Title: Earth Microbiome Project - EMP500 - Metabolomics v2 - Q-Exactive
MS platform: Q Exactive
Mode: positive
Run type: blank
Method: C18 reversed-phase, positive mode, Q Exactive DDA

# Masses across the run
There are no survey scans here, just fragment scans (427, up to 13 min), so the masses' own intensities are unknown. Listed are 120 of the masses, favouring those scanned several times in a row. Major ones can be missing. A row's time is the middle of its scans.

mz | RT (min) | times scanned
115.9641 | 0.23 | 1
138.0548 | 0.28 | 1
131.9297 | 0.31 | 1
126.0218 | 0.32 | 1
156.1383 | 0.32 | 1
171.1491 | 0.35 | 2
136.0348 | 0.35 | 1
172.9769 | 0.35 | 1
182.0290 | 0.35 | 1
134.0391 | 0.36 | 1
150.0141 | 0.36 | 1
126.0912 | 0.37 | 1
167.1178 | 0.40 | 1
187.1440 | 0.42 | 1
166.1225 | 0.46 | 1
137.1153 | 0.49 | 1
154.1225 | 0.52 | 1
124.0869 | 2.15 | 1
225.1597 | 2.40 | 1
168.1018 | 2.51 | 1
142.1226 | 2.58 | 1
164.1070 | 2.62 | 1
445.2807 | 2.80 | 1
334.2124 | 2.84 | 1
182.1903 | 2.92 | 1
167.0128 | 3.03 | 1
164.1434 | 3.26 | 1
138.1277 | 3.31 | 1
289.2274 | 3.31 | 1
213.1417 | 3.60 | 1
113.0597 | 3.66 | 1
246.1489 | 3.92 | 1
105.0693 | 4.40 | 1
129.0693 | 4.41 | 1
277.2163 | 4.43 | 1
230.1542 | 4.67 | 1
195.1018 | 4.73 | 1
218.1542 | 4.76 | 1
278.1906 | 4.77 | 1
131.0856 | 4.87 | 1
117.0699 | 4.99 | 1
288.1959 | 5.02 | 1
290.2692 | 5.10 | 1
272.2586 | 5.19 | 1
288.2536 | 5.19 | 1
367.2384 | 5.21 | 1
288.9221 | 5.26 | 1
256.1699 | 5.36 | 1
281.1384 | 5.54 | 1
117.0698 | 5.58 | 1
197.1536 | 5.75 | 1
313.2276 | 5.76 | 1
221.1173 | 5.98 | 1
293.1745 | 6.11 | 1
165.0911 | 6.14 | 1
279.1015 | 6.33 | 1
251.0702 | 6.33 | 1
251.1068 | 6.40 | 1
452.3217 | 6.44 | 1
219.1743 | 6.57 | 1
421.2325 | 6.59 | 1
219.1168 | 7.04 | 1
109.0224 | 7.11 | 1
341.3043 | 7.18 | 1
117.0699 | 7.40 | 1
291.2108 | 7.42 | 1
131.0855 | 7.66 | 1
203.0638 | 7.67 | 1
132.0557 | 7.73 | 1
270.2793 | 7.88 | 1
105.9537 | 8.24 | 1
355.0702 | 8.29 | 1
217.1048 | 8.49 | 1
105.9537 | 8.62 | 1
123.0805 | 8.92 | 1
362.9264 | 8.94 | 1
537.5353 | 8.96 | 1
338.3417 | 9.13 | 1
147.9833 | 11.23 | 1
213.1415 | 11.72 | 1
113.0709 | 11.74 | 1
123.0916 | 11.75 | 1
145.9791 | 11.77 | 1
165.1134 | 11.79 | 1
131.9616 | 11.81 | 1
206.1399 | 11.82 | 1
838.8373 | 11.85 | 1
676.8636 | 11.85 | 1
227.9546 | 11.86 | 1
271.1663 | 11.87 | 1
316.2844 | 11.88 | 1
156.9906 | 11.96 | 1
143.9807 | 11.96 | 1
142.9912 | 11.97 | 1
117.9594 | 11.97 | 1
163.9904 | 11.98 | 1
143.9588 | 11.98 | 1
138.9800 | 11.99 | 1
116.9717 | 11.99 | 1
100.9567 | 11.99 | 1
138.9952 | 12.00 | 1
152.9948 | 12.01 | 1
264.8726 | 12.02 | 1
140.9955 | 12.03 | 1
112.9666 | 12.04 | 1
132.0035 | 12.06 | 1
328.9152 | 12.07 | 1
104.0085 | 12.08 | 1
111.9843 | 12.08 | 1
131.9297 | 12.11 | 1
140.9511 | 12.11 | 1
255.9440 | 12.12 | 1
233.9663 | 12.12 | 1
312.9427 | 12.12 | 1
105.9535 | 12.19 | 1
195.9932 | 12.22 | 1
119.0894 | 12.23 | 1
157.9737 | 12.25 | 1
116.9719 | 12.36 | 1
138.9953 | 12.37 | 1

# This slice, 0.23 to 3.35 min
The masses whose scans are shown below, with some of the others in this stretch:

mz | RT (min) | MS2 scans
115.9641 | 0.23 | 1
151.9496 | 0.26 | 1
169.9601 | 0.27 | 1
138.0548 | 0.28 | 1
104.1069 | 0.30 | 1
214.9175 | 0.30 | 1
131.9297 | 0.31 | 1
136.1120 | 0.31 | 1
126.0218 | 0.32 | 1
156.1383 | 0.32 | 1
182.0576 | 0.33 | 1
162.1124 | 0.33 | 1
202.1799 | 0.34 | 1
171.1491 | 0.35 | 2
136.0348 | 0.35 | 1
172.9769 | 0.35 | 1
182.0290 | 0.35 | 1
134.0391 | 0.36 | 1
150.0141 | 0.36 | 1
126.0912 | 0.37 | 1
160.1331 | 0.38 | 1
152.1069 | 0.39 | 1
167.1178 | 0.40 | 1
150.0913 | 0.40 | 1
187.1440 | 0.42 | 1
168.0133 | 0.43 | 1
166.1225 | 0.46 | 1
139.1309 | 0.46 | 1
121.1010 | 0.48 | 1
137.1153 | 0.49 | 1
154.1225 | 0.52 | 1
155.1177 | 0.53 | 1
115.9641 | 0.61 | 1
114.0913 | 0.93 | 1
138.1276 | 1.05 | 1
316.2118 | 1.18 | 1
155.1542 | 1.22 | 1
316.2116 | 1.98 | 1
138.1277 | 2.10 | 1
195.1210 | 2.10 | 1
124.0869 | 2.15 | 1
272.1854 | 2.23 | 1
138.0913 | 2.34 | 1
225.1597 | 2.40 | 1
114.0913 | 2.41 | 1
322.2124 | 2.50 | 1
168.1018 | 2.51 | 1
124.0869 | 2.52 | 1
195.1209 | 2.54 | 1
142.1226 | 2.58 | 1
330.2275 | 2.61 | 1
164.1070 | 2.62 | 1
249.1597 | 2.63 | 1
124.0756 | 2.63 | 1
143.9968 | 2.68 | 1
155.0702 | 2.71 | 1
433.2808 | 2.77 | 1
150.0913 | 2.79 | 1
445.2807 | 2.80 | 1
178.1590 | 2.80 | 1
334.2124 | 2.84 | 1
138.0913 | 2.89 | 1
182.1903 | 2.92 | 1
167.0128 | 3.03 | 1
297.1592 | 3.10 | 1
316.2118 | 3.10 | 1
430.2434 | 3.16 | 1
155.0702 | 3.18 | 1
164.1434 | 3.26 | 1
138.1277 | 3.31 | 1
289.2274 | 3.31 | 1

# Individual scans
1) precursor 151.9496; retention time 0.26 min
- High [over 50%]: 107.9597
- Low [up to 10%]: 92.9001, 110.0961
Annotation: Reads as inorganic or metal-containing ion.

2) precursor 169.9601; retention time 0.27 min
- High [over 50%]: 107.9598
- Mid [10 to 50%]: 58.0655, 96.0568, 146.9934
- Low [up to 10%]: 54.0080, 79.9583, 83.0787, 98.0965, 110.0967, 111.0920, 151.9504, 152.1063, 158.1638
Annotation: No confident match or formula.

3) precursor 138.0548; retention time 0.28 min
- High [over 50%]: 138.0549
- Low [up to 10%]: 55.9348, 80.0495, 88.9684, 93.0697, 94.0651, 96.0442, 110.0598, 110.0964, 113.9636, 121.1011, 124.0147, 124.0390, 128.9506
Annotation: The ion is C7H8NO2+.

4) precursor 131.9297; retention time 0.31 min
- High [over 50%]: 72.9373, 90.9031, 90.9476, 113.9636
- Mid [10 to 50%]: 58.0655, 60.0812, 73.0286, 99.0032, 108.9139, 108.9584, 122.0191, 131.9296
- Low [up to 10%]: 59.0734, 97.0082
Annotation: Reads as inorganic or metal-containing ion.

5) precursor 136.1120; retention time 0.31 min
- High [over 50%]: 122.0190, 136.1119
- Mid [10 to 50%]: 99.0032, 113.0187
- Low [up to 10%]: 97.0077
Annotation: Tentative composition C9H14N+. Some main peaks are unassigned, so the spectrum may be mixed.

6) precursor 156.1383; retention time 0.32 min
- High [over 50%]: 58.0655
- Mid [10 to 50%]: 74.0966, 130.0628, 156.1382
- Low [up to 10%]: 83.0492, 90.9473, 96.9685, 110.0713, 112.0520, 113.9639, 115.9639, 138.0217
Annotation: [M+H]+ of C9H17NO; best candidate, uncertain: Triacetonamine, CC1(C)CC(=O)CC(C)(C)N1. Likely class: Piperidines.
Structure candidates for C9H17NO [M+H]+, most likely first:
- 0.56 Triacetonamine, CC1(C)CC(=O)CC(C)(C)N1
- 0.44 other
Fragment ions:
- 58.0655 C3H8N+ (C6H10O lost)
- 74.0966 C4H12N+ (C5H6O lost)
- 83.0492 C5H7O+ (C4H11N lost)
- 156.1382 C9H18NO+ precursor

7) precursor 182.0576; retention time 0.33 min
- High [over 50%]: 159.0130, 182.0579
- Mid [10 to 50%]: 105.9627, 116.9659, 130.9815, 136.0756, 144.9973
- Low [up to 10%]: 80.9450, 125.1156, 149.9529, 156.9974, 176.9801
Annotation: The ion is C10H9NNaO+. This ion alone may not settle the call. Some main peaks are unassigned, so the spectrum may be mixed.

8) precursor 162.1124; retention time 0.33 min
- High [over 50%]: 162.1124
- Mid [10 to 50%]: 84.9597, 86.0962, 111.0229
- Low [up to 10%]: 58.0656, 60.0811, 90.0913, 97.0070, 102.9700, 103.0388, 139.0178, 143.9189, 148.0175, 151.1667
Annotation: The ion is C7H16NO3+. A better scan would help confirm this.

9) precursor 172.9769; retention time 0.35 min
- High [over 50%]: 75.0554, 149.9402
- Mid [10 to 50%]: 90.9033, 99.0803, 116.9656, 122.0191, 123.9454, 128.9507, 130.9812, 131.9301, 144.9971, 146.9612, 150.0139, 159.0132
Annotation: Reads as inorganic or metal-containing ion. A better scan would help confirm this.

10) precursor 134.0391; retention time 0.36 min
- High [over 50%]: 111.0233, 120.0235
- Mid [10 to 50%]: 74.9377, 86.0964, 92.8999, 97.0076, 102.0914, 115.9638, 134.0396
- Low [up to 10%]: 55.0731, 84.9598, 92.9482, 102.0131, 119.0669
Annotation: No confident match or formula.

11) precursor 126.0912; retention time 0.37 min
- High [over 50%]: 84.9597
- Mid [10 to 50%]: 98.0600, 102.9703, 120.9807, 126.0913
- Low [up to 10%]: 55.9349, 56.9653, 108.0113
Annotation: The ion is C7H12NO+. A better scan would help confirm this. Some main peaks are unassigned, so the spectrum may be mixed.

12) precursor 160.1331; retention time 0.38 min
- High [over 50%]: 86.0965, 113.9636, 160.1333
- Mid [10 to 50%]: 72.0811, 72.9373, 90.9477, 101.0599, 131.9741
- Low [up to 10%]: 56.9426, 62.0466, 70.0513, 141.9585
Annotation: The ion is C8H18NO2+. Some main peaks are unassigned, so the spectrum may be mixed.

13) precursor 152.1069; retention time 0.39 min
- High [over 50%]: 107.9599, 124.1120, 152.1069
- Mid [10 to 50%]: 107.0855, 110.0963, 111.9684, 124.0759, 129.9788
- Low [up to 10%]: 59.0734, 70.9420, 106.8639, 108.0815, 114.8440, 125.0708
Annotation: Tentative composition C9H14NO+.
Fragment ions:
- 107.0855 C8H11+ (CH3NO lost)
- 108.0815 C7H10N+ (C2H4O lost)
- 110.0963 C7H12N+ (C2H2O lost)
- 124.0759 C7H10NO+ (C2H4 lost)
- 124.1120 C8H14N+ (CO lost)
- 152.1069 C9H14NO+ precursor

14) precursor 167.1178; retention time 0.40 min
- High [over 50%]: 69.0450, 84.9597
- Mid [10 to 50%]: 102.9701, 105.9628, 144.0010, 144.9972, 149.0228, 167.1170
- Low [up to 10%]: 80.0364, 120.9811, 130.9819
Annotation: The ion is C9H15N2O+. A better scan would help confirm this. Some main peaks are unassigned, so the spectrum may be mixed.

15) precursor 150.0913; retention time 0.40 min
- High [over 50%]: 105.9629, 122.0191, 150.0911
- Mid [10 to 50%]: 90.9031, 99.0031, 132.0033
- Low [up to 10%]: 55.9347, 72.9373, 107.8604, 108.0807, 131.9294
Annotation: Tentative composition C9H12NO+.

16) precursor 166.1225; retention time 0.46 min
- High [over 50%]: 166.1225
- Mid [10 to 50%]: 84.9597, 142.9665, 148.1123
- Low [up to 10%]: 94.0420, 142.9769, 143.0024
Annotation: The ion is C10H16NO+.

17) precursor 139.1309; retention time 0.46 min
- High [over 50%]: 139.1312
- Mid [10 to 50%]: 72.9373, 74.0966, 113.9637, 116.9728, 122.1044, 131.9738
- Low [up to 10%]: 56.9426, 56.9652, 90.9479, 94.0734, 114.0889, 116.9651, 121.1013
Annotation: Tentative composition C9H16N+. The selected precursor is its M+1 isotope peak.

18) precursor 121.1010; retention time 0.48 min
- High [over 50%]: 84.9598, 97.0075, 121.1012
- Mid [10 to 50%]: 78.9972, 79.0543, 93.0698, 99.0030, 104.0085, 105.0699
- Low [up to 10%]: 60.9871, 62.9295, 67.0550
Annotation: Tentative composition C9H13+. Some main peaks are unassigned, so the spectrum may be mixed.

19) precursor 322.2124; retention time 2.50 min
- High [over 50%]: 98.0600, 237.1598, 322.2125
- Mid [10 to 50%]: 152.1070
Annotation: Ion C17H28N3O3+, likely [M+H]+ of C17H27N3O3; structure open.
Fragment ions:
- 98.0600 C5H8NO+
- 152.1070 C9H14NO+ (C8H14N2O2 lost)
- 237.1598 C13H21N2O2+ (C4H7NO lost)
- 322.2125 C17H28N3O3+ precursor

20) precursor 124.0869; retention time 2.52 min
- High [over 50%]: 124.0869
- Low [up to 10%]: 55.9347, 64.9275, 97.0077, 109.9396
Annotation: Ion C6H10N3+, likely [M+H]+ of C6H9N3; structure open.

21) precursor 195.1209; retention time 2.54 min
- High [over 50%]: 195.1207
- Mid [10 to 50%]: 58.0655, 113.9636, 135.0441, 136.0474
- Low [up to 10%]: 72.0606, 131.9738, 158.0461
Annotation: Tentative composition C11H16NO2+. The selected precursor is its M+1 isotope peak.

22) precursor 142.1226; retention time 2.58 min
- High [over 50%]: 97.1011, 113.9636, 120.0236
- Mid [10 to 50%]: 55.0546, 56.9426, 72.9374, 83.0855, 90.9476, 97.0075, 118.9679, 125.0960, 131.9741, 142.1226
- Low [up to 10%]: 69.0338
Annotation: The ion is C8H16NO+. A better scan would help confirm this. Some main peaks are unassigned, so the spectrum may be mixed.

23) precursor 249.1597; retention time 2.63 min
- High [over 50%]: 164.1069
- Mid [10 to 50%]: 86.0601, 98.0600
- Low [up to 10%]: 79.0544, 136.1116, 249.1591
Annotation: Ion C14H21N2O2+, likely [M+H]+ of C14H20N2O2; structure open.
Fragment ions:
- 79.0544 C6H7+ (C8H14N2O2 lost)
- 86.0601 C4H8NO+ (C10H13NO lost)
- 98.0600 C5H8NO+ (C9H13NO lost)
- 136.1116 C9H14N+ (C5H7NO2 lost)
- 164.1069 C10H14NO+ (C4H7NO lost)
- 249.1591 C14H21N2O2+ precursor

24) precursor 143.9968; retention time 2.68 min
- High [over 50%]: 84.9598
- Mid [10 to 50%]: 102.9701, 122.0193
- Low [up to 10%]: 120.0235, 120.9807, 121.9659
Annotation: Reads as inorganic or metal-containing ion.

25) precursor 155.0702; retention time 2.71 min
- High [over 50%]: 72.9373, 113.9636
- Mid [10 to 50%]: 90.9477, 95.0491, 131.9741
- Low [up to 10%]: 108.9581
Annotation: The ion is C8H11O3+. Some main peaks are unassigned, so the spectrum may be mixed.

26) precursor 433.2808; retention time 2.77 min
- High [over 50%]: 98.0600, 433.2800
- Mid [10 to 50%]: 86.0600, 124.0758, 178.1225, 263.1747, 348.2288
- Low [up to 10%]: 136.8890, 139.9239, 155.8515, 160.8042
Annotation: [M+H]+ of C23H36N4O4, probably O=C1CCCN1CCC(CC(CCN1CCCC1=O)N1CCCC1=O)N1CCCC1=O.
Structure candidates for C23H36N4O4 [M+H]+, most likely first:
- 0.70 O=C1CCCN1CCC(CC(CCN1CCCC1=O)N1CCCC1=O)N1CCCC1=O
- 0.30 other
Fragment ions:
- 86.0600 C4H8NO+ (piece *N1CCCC1=O)
- 98.0600 C5H8NO+ (piece *CN1CCCC1=O)
- 124.0758 C7H10NO+
- 178.1225 C11H16NO+
- 263.1747 C15H23N2O2+ (C8H14N2O2 lost)
- 348.2288 C19H30N3O3+ (C4H7NO lost)
- 433.2800 C23H37N4O4+ precursor

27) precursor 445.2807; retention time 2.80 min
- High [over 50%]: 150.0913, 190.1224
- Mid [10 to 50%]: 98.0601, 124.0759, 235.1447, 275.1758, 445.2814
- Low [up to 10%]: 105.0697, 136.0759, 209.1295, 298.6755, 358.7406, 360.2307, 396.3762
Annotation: Small ions: 150.0913 C9H12NO+, 136.0759 C8H10NO+, 124.0759 C7H10NO+, 105.0697 C8H9+, 98.0601 C5H8NO+. Candidate ion formulas, none certain: C24H37N4O4+, score 0.27.

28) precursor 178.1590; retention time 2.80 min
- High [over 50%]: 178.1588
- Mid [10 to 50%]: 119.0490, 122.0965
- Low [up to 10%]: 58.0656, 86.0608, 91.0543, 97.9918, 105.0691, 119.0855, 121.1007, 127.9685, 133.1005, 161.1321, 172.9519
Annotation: Ion C12H20N+, likely [M+H]+ of C12H19N; structure open.
Fragment ions:
- 58.0656 C3H8N+ (C9H12 lost)
- 91.0543 C7H7+ (C5H13N lost)
- 105.0691 C8H9+ (C4H11N lost)
- 119.0855 C9H11+ (C3H9N lost)
- 121.1007 C9H13+ (C3H7N lost)
- 122.0965 C8H12N+ (C4H8 lost)
- 133.1005 C10H13+ (C2H7N lost)
- 161.1321 C12H17+ (NH3 lost)
- 178.1588 C12H20N+ precursor

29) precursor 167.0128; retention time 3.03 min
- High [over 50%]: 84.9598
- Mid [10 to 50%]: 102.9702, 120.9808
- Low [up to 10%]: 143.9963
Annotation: Reads as inorganic or metal-containing ion.

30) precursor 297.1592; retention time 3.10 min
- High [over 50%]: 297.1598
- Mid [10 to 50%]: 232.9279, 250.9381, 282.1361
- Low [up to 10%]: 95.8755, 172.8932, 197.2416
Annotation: Tentative composition C18H21N2O2+. A better scan would help confirm this.

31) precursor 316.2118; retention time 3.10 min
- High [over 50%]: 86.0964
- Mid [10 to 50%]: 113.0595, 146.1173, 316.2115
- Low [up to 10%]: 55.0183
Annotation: Ion C16H30NO5+, likely [M+H]+ of C16H29NO5; structure open. A better scan would help confirm this.
Structure candidates for C16H29NO5 [M+H]+, most likely first:
- 0.08 CC(C)CC(NC(=O)CCCCCCCCC(=O)O)C(=O)O (in silico)
- 0.04 CCC(C)C(NC(=O)CCCCCCCCC(=O)O)C(=O)O (in silico)
- 0.88 other
Fragment ions:
- 55.0183 C3H3O+
- 86.0964 C5H12N+
- 113.0595 C6H9O2+
- 146.1173 C7H16NO2+ (C9H14O3 lost)
- 316.2115 C16H30NO5+ precursor

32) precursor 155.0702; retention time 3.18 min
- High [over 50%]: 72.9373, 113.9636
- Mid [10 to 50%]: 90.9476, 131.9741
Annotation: The ion is C8H11O3+. Some main peaks are unassigned, so the spectrum may be mixed.

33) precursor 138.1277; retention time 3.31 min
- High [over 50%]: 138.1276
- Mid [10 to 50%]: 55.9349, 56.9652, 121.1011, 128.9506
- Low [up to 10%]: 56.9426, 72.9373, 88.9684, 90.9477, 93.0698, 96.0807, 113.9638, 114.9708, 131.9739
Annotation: The ion is C9H16N+. This ion alone may not settle the call.

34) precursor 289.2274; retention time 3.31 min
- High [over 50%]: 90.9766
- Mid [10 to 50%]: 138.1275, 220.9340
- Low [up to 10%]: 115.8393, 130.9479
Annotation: Tentative composition C18H29N2O+. Some main peaks are unassigned, so the spectrum may be mixed.

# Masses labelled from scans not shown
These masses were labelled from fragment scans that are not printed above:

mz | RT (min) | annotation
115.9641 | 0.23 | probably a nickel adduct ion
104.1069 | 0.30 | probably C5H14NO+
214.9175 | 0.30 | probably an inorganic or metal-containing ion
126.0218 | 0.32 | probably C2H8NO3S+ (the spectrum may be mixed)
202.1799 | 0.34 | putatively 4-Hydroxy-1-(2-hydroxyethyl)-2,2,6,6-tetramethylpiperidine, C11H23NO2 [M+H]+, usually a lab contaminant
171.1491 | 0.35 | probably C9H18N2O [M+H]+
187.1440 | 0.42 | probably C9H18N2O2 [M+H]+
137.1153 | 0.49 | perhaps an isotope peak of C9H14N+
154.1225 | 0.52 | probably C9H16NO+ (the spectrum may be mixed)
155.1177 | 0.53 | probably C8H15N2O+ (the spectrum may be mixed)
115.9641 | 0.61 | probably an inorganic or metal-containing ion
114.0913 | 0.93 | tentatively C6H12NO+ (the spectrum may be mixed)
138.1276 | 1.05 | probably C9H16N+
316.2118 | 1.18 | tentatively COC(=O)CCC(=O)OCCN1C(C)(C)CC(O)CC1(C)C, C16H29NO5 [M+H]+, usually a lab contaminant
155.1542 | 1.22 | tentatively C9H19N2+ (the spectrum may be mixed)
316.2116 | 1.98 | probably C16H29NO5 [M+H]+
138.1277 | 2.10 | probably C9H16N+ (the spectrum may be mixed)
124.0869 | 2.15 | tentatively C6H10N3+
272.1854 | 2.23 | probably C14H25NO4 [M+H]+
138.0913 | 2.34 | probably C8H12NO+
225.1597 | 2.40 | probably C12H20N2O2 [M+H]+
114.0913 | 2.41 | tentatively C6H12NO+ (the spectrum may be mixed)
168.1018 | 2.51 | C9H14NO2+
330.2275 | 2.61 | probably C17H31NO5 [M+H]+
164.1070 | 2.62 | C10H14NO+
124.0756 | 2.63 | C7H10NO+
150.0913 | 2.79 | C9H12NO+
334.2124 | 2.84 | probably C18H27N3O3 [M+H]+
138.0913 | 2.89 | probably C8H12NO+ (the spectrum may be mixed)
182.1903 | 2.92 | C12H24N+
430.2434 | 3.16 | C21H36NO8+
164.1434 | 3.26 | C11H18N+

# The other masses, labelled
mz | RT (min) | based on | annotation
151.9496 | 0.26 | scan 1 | probably an inorganic or metal-containing ion
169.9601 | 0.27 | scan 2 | unknown
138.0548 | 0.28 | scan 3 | probably C7H8NO2+
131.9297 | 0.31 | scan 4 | probably an inorganic or metal-containing ion
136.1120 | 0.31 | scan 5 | tentatively C9H14N+ (the spectrum may be mixed)
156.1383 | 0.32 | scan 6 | tentatively Triacetonamine, C9H17NO [M+H]+, usually a lab contaminant
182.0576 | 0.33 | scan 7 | probably C10H9NNaO+ (the spectrum may be mixed)
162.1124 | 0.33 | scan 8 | probably C7H16NO3+
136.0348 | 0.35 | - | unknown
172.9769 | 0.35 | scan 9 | probably an inorganic or metal-containing ion
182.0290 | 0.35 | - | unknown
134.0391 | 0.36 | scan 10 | unknown
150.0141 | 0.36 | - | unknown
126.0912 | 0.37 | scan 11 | probably C7H12NO+ (the spectrum may be mixed)
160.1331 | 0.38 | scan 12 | probably C8H18NO2+ (the spectrum may be mixed)
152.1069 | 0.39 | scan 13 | tentatively C9H14NO+
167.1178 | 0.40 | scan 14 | probably C9H15N2O+ (the spectrum may be mixed)
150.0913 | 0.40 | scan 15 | tentatively C9H12NO+
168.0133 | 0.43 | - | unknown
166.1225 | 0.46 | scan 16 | probably C10H16NO+
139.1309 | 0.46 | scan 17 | perhaps an isotope peak of C9H16N+
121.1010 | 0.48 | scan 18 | tentatively C9H13+ (the spectrum may be mixed)
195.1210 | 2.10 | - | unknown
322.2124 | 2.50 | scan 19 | probably C17H27N3O3 [M+H]+
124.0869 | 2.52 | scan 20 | probably C6H9N3 [M+H]+
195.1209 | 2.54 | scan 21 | perhaps an isotope peak of C11H16NO2+
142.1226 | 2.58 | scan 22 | probably C8H16NO+ (the spectrum may be mixed)
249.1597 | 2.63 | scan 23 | probably C14H20N2O2 [M+H]+
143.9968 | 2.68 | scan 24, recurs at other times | probably an inorganic or metal-containing ion (perhaps background, or a peak's tail)
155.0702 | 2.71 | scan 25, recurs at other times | probably C8H11O3+ (the spectrum may be mixed) (perhaps background, or a peak's tail)
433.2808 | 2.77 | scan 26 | likely O=C1CCCN1CCC(CC(CCN1CCCC1=O)N1CCCC1=O)N1CCCC1=O, C23H36N4O4 [M+H]+, usually a lab contaminant
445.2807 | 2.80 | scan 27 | unknown
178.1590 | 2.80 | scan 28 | probably C12H19N [M+H]+
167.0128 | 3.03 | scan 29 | probably an inorganic or metal-containing ion
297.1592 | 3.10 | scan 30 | tentatively C18H21N2O2+
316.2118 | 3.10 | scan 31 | probably C16H29NO5 [M+H]+
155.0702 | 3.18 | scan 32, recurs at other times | probably C8H11O3+ (the spectrum may be mixed) (perhaps background, or a peak's tail)
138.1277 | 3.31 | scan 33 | probably C9H16N+
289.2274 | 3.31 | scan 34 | tentatively C18H29N2O+ (the spectrum may be mixed)